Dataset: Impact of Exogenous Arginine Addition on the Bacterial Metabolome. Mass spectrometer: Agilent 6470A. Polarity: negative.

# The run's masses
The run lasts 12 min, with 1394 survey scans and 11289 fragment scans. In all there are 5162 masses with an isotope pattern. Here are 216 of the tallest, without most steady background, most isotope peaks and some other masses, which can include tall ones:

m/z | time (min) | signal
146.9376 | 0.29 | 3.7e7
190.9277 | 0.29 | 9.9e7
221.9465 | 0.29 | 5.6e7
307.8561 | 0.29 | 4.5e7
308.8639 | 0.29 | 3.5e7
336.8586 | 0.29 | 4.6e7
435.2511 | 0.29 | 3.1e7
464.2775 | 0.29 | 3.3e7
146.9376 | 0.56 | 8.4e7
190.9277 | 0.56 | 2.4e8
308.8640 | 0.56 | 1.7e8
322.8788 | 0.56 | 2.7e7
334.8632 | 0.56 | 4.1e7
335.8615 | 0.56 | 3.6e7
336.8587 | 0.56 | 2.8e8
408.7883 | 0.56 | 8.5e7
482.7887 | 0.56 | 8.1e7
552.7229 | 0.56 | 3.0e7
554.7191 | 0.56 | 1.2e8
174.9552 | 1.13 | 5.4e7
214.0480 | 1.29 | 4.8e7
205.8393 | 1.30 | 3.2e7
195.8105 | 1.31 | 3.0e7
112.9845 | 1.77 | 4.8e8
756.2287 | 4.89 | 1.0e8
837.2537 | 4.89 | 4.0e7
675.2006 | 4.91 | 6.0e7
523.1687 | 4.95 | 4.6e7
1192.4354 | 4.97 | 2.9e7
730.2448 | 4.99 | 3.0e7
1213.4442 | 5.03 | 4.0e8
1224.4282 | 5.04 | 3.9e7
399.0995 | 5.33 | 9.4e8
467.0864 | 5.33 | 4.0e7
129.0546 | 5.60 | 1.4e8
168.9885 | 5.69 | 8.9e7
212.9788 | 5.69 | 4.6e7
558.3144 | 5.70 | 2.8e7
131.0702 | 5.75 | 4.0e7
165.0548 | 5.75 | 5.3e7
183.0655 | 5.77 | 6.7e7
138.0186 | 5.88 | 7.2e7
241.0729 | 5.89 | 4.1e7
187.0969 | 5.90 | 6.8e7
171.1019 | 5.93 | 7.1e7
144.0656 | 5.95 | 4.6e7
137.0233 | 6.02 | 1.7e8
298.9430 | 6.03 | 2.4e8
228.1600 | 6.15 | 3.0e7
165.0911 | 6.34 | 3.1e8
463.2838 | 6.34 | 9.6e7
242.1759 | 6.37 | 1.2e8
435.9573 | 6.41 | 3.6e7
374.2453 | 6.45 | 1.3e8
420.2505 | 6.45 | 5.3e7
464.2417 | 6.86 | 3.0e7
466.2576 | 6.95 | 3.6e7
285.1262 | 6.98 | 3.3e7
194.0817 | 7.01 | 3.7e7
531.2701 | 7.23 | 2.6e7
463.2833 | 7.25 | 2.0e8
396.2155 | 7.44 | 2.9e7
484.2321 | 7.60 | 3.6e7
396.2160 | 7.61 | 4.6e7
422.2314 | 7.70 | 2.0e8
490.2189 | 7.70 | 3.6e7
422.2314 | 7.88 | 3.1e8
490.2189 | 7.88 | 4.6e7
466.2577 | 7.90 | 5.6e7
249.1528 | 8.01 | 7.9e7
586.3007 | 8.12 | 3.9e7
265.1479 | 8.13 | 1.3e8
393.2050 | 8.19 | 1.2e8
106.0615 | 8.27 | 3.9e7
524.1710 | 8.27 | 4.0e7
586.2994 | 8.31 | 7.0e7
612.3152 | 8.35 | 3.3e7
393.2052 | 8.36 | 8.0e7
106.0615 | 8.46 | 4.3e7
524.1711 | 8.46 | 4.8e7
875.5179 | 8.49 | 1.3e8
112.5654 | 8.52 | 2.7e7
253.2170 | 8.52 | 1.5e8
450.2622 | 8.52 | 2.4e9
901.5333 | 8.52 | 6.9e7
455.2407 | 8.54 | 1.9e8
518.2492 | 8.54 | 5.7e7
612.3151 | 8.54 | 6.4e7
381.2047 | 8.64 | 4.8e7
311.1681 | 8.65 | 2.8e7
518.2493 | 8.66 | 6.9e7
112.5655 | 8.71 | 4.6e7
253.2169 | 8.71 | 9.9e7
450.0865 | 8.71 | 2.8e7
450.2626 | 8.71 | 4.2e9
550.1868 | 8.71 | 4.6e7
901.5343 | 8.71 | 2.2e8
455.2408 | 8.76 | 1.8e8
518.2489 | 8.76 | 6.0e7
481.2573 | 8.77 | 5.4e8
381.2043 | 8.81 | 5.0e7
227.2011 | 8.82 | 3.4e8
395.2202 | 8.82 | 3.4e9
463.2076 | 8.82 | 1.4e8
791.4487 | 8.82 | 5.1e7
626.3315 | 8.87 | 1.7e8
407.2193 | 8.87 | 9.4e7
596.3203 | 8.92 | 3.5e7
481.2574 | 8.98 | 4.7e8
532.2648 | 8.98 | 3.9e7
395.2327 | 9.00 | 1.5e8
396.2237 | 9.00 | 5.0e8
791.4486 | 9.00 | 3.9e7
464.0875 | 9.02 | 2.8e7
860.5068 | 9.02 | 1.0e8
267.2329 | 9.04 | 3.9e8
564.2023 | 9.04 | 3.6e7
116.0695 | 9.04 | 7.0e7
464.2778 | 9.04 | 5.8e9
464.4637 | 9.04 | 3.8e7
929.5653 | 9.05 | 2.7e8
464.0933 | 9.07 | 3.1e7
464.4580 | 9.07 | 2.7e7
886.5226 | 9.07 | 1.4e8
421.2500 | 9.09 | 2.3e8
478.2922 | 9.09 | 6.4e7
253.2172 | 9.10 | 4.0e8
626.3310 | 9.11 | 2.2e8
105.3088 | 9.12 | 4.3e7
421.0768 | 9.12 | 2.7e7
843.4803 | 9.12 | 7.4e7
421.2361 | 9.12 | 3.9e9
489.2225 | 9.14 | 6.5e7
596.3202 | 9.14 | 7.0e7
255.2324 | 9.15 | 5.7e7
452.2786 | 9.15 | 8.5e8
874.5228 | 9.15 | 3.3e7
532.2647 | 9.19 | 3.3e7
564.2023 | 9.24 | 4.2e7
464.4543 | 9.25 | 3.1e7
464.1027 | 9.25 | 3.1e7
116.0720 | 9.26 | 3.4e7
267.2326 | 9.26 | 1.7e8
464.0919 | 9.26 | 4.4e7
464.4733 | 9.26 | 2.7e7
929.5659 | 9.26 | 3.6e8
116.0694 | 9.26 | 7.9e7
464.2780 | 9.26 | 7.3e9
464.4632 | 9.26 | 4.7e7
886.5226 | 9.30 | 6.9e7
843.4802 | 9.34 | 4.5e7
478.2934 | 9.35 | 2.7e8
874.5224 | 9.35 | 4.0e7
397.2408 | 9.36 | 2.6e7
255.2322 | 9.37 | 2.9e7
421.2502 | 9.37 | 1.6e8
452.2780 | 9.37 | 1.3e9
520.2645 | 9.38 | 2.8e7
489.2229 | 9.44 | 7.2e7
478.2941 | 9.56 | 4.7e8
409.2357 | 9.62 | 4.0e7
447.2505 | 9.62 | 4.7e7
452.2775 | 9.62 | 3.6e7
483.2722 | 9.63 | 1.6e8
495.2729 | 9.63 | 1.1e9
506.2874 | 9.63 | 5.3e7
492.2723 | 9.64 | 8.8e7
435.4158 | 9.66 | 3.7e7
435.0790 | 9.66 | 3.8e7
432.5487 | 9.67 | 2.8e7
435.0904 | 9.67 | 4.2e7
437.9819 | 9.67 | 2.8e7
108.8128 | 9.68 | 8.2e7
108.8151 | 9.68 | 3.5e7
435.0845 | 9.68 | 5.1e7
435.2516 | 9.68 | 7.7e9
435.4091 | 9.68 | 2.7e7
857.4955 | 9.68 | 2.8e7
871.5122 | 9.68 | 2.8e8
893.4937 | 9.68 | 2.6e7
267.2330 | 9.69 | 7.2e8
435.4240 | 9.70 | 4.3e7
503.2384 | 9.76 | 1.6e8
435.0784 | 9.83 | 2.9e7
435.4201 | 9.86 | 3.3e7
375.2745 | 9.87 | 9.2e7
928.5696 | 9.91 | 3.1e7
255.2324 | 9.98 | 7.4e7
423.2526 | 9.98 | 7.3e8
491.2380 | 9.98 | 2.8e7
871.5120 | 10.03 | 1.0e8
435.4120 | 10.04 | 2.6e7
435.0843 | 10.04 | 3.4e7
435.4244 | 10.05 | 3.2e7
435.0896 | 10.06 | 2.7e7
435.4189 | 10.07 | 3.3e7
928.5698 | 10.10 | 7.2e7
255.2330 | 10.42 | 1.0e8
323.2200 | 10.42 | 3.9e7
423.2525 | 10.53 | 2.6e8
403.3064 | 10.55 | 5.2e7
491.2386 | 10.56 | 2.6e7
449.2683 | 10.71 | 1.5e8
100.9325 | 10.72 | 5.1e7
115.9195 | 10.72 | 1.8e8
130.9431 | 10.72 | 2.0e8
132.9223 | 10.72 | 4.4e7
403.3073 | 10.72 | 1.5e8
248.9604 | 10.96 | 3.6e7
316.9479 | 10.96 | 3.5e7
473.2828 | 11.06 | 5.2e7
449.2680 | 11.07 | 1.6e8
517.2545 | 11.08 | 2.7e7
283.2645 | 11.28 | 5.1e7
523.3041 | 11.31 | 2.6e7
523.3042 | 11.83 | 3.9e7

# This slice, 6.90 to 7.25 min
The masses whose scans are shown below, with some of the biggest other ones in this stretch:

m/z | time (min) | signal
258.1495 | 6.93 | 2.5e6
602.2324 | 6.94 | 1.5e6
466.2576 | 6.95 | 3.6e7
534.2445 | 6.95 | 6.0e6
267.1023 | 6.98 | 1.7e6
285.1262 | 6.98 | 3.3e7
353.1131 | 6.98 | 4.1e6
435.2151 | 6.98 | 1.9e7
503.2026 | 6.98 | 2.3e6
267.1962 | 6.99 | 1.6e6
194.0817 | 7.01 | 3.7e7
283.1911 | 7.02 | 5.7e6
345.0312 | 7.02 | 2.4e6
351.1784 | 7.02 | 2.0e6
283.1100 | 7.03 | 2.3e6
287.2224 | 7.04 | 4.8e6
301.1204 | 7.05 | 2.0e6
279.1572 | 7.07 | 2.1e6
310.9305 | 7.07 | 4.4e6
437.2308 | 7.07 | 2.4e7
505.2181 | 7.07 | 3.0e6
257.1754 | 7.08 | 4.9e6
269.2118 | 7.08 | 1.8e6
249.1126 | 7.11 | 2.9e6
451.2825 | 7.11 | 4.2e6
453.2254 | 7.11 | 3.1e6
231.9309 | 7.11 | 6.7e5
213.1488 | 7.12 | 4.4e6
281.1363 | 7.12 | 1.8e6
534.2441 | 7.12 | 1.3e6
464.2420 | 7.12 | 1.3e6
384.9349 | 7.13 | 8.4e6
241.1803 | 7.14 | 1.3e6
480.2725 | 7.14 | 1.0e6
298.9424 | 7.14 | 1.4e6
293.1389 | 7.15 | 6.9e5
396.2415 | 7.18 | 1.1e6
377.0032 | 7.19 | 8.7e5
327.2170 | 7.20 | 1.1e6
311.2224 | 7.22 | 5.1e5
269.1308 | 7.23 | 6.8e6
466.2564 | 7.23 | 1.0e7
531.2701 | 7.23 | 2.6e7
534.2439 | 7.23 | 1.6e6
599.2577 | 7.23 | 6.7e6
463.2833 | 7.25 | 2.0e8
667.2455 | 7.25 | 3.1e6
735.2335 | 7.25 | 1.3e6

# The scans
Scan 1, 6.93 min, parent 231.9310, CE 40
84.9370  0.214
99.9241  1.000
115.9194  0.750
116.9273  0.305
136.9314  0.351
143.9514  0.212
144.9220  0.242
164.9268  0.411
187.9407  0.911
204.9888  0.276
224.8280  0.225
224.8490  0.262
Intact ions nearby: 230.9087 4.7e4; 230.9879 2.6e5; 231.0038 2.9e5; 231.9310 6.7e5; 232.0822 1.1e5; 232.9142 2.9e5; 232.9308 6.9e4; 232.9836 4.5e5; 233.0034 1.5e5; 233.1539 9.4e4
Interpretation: Likely inorganic or metal-containing ion.

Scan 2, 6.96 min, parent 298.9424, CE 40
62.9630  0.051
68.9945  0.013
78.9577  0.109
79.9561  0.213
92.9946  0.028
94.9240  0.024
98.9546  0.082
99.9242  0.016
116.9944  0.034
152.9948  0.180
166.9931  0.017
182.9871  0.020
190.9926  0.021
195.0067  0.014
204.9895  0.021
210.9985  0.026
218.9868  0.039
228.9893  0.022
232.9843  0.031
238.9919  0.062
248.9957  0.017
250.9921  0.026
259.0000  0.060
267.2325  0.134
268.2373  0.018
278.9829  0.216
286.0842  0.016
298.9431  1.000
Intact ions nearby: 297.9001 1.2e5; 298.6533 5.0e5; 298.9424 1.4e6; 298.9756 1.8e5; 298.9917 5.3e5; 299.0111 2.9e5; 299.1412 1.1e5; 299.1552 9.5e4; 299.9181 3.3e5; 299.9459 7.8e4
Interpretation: Likely inorganic or metal-containing ion. A better scan would help confirm this. The spectrum may be mixed.

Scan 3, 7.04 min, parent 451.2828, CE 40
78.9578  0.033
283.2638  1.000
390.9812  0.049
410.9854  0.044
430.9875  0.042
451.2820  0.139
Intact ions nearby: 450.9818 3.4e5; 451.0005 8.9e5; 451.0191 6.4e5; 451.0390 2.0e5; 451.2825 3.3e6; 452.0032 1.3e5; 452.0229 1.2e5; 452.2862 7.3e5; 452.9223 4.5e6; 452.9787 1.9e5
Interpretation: [M-H]- of C22H45O7P; a weak lead is CCCCCCCCCCCCCCCCCC(=O)OCC(O)COP(=O)(O)OC or something close to it.
Structure candidates for C22H45O7P [M-H]-, most likely first:
- CCCCCCCCCCCCCCCCCC(=O)OCC(O)COP(=O)(O)OC: 35%
- other: 65%
Peaks:
- 451.2820 C22H44O7P- (precursor)
- 283.2638 C18H35O2-

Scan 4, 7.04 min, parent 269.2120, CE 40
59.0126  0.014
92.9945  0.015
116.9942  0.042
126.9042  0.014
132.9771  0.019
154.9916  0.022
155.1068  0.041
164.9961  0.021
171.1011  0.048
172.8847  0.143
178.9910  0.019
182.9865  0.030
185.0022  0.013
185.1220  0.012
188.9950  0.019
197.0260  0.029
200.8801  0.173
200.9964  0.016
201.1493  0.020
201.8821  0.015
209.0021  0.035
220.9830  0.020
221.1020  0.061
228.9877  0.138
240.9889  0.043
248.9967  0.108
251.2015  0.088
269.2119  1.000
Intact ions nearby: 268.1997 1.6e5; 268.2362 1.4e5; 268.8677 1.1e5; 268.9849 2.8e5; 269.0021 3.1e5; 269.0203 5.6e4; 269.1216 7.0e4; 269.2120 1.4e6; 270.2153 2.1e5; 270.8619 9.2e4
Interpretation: Composition C16H29O3-; not identified further.

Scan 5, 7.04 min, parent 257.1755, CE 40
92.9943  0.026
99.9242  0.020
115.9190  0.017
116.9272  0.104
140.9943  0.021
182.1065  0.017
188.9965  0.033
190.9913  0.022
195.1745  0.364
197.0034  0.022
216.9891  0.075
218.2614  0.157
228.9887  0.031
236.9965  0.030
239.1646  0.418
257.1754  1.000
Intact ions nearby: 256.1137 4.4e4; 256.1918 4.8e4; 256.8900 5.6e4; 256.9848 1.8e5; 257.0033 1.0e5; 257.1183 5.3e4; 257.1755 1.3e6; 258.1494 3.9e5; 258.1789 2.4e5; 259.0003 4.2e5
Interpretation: [M-H]- of C14H26O4; a weak lead is Tetradecanedioic acid, O=C(O)CCCCCCCCCCCCC(=O)O or something close to it.
Peaks:
- 257.1754 C14H25O4- (precursor)
- 239.1646 C14H23O3- loss of H2O
- 195.1745 C13H23O- loss of CH2O3

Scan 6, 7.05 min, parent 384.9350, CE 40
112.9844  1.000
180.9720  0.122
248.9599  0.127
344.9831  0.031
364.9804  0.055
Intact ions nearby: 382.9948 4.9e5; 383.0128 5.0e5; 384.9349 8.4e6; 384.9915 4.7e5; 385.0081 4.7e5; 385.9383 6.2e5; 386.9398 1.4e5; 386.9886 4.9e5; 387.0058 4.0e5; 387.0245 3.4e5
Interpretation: Likely salt cluster ion: C6O6F9Na2-.

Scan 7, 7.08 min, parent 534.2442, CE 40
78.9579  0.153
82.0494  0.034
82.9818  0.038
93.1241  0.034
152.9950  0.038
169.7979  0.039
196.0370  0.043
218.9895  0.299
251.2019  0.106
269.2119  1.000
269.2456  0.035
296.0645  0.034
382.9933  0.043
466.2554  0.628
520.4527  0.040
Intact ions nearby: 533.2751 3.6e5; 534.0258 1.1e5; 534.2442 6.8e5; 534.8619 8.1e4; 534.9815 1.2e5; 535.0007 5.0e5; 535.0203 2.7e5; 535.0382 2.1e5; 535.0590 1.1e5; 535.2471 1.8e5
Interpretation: Tentatively the lipid PE 16:0 (C21H42NO8P, [M-H+HCOONa]-). Another ion of the same compound would help confirm this.
Peaks:
- 269.2119 C16H29O3-
- 251.2019 C16H27O2-
- 78.9579 O3P-

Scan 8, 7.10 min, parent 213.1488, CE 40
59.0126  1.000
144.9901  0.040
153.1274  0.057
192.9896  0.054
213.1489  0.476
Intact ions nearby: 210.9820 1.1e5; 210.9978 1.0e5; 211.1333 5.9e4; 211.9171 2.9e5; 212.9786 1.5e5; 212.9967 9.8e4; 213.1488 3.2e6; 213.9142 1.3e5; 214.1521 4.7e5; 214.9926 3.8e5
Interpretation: Best ion formula, uncertain: C12H21O3-.
Peaks:
- 213.1489 C12H21O3- (precursor)
- 153.1274 C10H17O- loss of C2H4O2
- 59.0126 C2H3O2-

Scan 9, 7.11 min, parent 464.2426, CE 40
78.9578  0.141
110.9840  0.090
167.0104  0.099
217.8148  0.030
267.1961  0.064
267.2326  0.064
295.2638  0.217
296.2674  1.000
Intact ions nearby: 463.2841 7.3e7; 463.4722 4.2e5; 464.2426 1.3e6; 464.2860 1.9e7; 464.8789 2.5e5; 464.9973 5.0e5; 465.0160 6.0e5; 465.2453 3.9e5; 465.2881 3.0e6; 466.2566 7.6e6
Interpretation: Composition C21H39NO8P-; not identified further. A better scan would help confirm this. Much of the strong signal is not assigned to this ion. The spectrum may be mixed.

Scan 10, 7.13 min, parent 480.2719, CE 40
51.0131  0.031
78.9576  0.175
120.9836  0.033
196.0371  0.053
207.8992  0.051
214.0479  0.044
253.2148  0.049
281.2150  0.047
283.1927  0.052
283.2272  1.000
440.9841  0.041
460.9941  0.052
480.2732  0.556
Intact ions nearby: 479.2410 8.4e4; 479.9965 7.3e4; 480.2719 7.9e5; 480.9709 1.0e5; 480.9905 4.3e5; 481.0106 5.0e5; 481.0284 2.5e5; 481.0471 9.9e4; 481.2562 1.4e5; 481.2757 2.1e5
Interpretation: Ion C22H43NO8P-, likely [M-H]- of C22H44NO8P; structure open. Likely class: Glycerophospholipids. The spectrum may be mixed.
Peaks:
- 480.2732 C22H43NO8P- (precursor)
- 283.2272 C17H31O3-
- 253.2148 C16H29O2-
- 214.0479 C5H13NO6P-
- 196.0371 C5H11NO5P-
- 78.9576 O3P-

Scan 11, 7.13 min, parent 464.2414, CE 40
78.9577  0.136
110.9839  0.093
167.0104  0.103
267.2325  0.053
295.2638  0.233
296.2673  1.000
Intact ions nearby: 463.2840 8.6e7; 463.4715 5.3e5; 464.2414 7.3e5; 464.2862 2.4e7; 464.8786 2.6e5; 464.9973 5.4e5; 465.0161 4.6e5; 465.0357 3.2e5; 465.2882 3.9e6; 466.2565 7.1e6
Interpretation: Composition C21H39NO8P-; not identified further. A better scan would help confirm this. The spectrum may be mixed.

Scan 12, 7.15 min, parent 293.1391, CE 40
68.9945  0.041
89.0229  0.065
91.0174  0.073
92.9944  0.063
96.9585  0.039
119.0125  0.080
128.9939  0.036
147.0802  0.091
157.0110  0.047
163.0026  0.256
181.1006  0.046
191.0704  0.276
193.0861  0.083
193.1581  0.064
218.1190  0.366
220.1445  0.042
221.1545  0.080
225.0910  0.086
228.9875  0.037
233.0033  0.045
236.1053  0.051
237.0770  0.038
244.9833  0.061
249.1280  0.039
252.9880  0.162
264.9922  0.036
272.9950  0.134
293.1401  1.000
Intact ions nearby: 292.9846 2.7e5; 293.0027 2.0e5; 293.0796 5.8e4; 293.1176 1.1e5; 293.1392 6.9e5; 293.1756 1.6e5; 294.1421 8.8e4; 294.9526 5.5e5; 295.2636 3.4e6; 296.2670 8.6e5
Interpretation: Ion C16H21O5-, likely [M-H]- of C16H22O5; structure open. The spectrum may be mixed.
Peaks:
- 293.1401 C16H21O5- (precursor)
- 237.0770 C12H13O5- loss of C4H8
- 236.1053 C13H16O4-•
- 225.0910 C15H13O2-
- 221.1545 C14H21O2- loss of C2O3
- 220.1445 C14H20O2-•
- 193.1581 C13H21O- loss of C3O4
- 193.0861 C11H13O3-
- 191.0704 C11H11O3-
- 181.1006 C14H13-
- 147.0802 C10H11O-
- 89.0229 C3H5O3-

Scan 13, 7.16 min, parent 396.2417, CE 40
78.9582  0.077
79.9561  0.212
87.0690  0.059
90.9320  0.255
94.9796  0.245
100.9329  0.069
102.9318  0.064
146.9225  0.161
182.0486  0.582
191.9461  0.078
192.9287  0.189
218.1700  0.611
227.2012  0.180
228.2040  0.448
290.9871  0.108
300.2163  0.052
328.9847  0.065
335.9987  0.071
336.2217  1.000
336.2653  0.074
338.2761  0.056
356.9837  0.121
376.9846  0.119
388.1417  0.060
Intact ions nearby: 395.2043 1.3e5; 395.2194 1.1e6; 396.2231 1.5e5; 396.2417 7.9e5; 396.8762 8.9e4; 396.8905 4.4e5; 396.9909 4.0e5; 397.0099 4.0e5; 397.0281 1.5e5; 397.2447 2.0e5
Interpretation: Tentative formulas, best first: C18H38NO6S-, score 0.23. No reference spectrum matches. The spectrum may be mixed.

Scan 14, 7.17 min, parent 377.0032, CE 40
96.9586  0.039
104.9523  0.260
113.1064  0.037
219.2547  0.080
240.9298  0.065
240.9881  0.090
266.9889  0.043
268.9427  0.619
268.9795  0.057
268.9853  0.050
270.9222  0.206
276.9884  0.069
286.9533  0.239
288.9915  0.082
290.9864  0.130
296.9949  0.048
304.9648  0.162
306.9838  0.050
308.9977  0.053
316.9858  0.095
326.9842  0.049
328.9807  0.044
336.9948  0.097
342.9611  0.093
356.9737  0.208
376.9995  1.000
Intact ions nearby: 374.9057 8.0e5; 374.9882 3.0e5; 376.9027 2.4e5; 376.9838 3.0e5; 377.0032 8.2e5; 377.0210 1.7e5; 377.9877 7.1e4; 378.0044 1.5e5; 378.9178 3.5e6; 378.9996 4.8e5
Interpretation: Likely inorganic or metal-containing ion.

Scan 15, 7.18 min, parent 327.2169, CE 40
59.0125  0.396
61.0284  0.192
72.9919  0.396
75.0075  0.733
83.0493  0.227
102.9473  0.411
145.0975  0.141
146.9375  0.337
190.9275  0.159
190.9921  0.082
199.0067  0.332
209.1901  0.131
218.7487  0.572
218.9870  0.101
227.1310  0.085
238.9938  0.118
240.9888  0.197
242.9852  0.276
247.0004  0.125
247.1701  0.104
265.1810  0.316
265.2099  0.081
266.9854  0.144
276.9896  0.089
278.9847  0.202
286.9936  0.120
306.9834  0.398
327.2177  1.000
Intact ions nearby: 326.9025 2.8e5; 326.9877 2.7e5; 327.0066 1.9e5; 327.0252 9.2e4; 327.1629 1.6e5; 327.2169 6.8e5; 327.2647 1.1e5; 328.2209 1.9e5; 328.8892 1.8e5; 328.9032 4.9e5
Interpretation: Best ion formula, uncertain: C18H31O5-. The spectrum may be mixed.

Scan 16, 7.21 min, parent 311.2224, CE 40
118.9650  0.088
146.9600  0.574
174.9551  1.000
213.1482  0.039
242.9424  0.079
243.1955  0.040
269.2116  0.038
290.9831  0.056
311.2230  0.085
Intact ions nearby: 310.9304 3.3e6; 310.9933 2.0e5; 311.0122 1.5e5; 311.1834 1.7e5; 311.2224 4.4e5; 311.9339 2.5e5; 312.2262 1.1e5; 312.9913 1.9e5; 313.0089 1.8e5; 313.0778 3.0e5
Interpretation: Best ion formula, uncertain: C18H31O4-. This spectrum alone may not be enough to confirm it. Much of the strong signal is not assigned to this ion. The spectrum may be mixed.

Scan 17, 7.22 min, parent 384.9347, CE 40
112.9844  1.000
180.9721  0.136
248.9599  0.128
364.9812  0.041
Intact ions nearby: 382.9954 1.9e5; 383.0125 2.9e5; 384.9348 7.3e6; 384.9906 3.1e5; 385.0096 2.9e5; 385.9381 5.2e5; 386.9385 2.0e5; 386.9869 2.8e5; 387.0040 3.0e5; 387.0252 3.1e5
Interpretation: Likely salt cluster ion: C6O6F9Na2-.

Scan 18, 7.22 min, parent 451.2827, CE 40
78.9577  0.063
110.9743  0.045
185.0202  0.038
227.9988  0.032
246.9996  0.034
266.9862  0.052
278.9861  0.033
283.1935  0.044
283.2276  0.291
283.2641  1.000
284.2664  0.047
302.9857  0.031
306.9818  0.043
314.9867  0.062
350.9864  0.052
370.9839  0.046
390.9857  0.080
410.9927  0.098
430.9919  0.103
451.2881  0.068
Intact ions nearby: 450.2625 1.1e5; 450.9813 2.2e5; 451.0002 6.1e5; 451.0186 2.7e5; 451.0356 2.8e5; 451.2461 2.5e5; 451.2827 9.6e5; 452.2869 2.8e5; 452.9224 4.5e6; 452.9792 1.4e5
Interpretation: Ion C22H44O7P-, likely [M-H]- of C22H45O7P; structure open. The spectrum may be mixed.
Structure candidates for C22H45O7P [M-H]-, most likely first:
- CCCCCCCCCCCCCCCCCC(=O)OCC(O)COP(=O)(O)OC: 34%
- (2-methoxy-3-phosphonooxypropyl) octadecanoate, CCCCCCCCCCCCCCCCCC(=O)OCC(COP(=O)(O)O)OC: 6%
- other: 60%
Peaks:
- 283.2641 C18H35O2-
- 283.2276 C17H31O3-
- 78.9577 O3P-

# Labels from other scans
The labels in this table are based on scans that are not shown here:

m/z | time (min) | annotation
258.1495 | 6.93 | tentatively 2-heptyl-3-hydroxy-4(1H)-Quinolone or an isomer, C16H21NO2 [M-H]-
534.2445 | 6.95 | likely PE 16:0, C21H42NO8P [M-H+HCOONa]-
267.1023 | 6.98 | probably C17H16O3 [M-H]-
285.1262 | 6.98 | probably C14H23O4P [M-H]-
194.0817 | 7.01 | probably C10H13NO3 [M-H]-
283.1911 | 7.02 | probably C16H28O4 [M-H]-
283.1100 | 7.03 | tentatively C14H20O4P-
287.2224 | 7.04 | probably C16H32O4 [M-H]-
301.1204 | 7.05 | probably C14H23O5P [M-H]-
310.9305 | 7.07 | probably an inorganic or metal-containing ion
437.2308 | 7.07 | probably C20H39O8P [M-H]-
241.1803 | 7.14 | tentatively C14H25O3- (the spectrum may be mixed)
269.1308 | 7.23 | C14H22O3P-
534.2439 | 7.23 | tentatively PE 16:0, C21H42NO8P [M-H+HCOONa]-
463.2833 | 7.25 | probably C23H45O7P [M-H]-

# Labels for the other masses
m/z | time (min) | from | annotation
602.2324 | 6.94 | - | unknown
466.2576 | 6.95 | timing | probably [M-H]- of the molecule that gives 534.2445 (likely PE 16:0)
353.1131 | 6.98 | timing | probably [M-H+HCOONa]- of the molecule that gives 285.1262 (C14H23O4P)
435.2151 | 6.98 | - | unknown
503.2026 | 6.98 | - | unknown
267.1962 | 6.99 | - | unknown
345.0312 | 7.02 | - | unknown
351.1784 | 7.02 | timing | probably [M-H+HCOONa]- of the molecule that gives 283.1911 (C16H28O4)
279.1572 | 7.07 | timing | probably [M+Na-2H]- of the molecule that gives 257.1754 (tentatively Tetradecanedioic acid or an isomer)
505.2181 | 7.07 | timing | probably [M-H+HCOONa]- of the molecule that gives 437.2308 (C20H39O8P)
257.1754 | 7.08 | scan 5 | tentatively Tetradecanedioic acid or an isomer, C14H26O4 [M-H]-
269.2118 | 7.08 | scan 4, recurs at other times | probably C16H29O3- (perhaps background, or a peak's tail)
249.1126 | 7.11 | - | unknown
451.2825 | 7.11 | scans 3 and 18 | tentatively CCCCCCCCCCCCCCCCCC(=O)OCC(O)COP(=O)(O)OC or an isomer, C22H45O7P [M-H]-
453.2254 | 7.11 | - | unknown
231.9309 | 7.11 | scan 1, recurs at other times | probably an inorganic or metal-containing ion (perhaps background, or a peak's tail)
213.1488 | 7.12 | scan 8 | tentatively C12H21O3-
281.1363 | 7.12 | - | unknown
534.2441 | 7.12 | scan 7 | tentatively PE 16:0, C21H42NO8P [M-H+HCOONa]-
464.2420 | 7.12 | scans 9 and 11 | probably C21H39NO8P- (the spectrum may be mixed)
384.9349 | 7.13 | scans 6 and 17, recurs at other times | probably a salt cluster ion (perhaps background, or a peak's tail)
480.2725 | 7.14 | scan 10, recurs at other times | probably C22H44NO8P [M-H]- (the spectrum may be mixed) (perhaps background, or a peak's tail)
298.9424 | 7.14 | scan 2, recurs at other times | probably an inorganic or metal-containing ion (perhaps background, or a peak's tail)
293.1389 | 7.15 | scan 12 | probably C16H22O5 [M-H]- (the spectrum may be mixed)
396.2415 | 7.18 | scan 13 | unknown
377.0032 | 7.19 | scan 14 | probably an inorganic or metal-containing ion
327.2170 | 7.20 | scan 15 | tentatively C18H31O5- (the spectrum may be mixed)
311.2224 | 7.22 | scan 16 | tentatively C18H31O4- (the spectrum may be mixed)
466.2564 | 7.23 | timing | probably [M-H]- of the molecule that gives 534.2439 (tentatively PE 16:0)
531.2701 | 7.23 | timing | probably [M-H+HCOONa]- of the molecule that gives 463.2833 (C23H45O7P)
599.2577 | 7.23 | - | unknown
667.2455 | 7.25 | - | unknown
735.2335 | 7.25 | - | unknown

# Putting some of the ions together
- At 6.95 min, 2 masses probably come from one molecule, likely PE 16:0 (C21H42NO8P): 534.2445 [M-H+HCOONa]- and 466.2576 [M-H]-.
- At 6.98 min, 2 masses probably come from one molecule, C14H23O4P: 285.1262 [M-H]- and 353.1131 [M-H+HCOONa]-.
- At 7.02 min, 2 masses probably come from one molecule, C16H28O4: 283.1911 [M-H]- and 351.1784 [M-H+HCOONa]-.
- At 7.07 min, 2 masses probably come from one molecule, C20H39O8P: 437.2308 [M-H]- and 505.2181 [M-H+HCOONa]-.
- At 7.08 min, 2 masses probably come from one molecule, tentatively Tetradecanedioic acid or an isomer (C14H26O4): 257.1754 [M-H]- and 279.1572 [M+Na-2H]-.
- At 7.23 min, 2 masses probably come from one molecule, tentatively PE 16:0 (C21H42NO8P): 534.2439 [M-H+HCOONa]- and 466.2564 [M-H]-.
- At 7.25 min, 2 masses probably come from one molecule, C23H45O7P: 463.2833 [M-H]- and 531.2701 [M-H+HCOONa]-.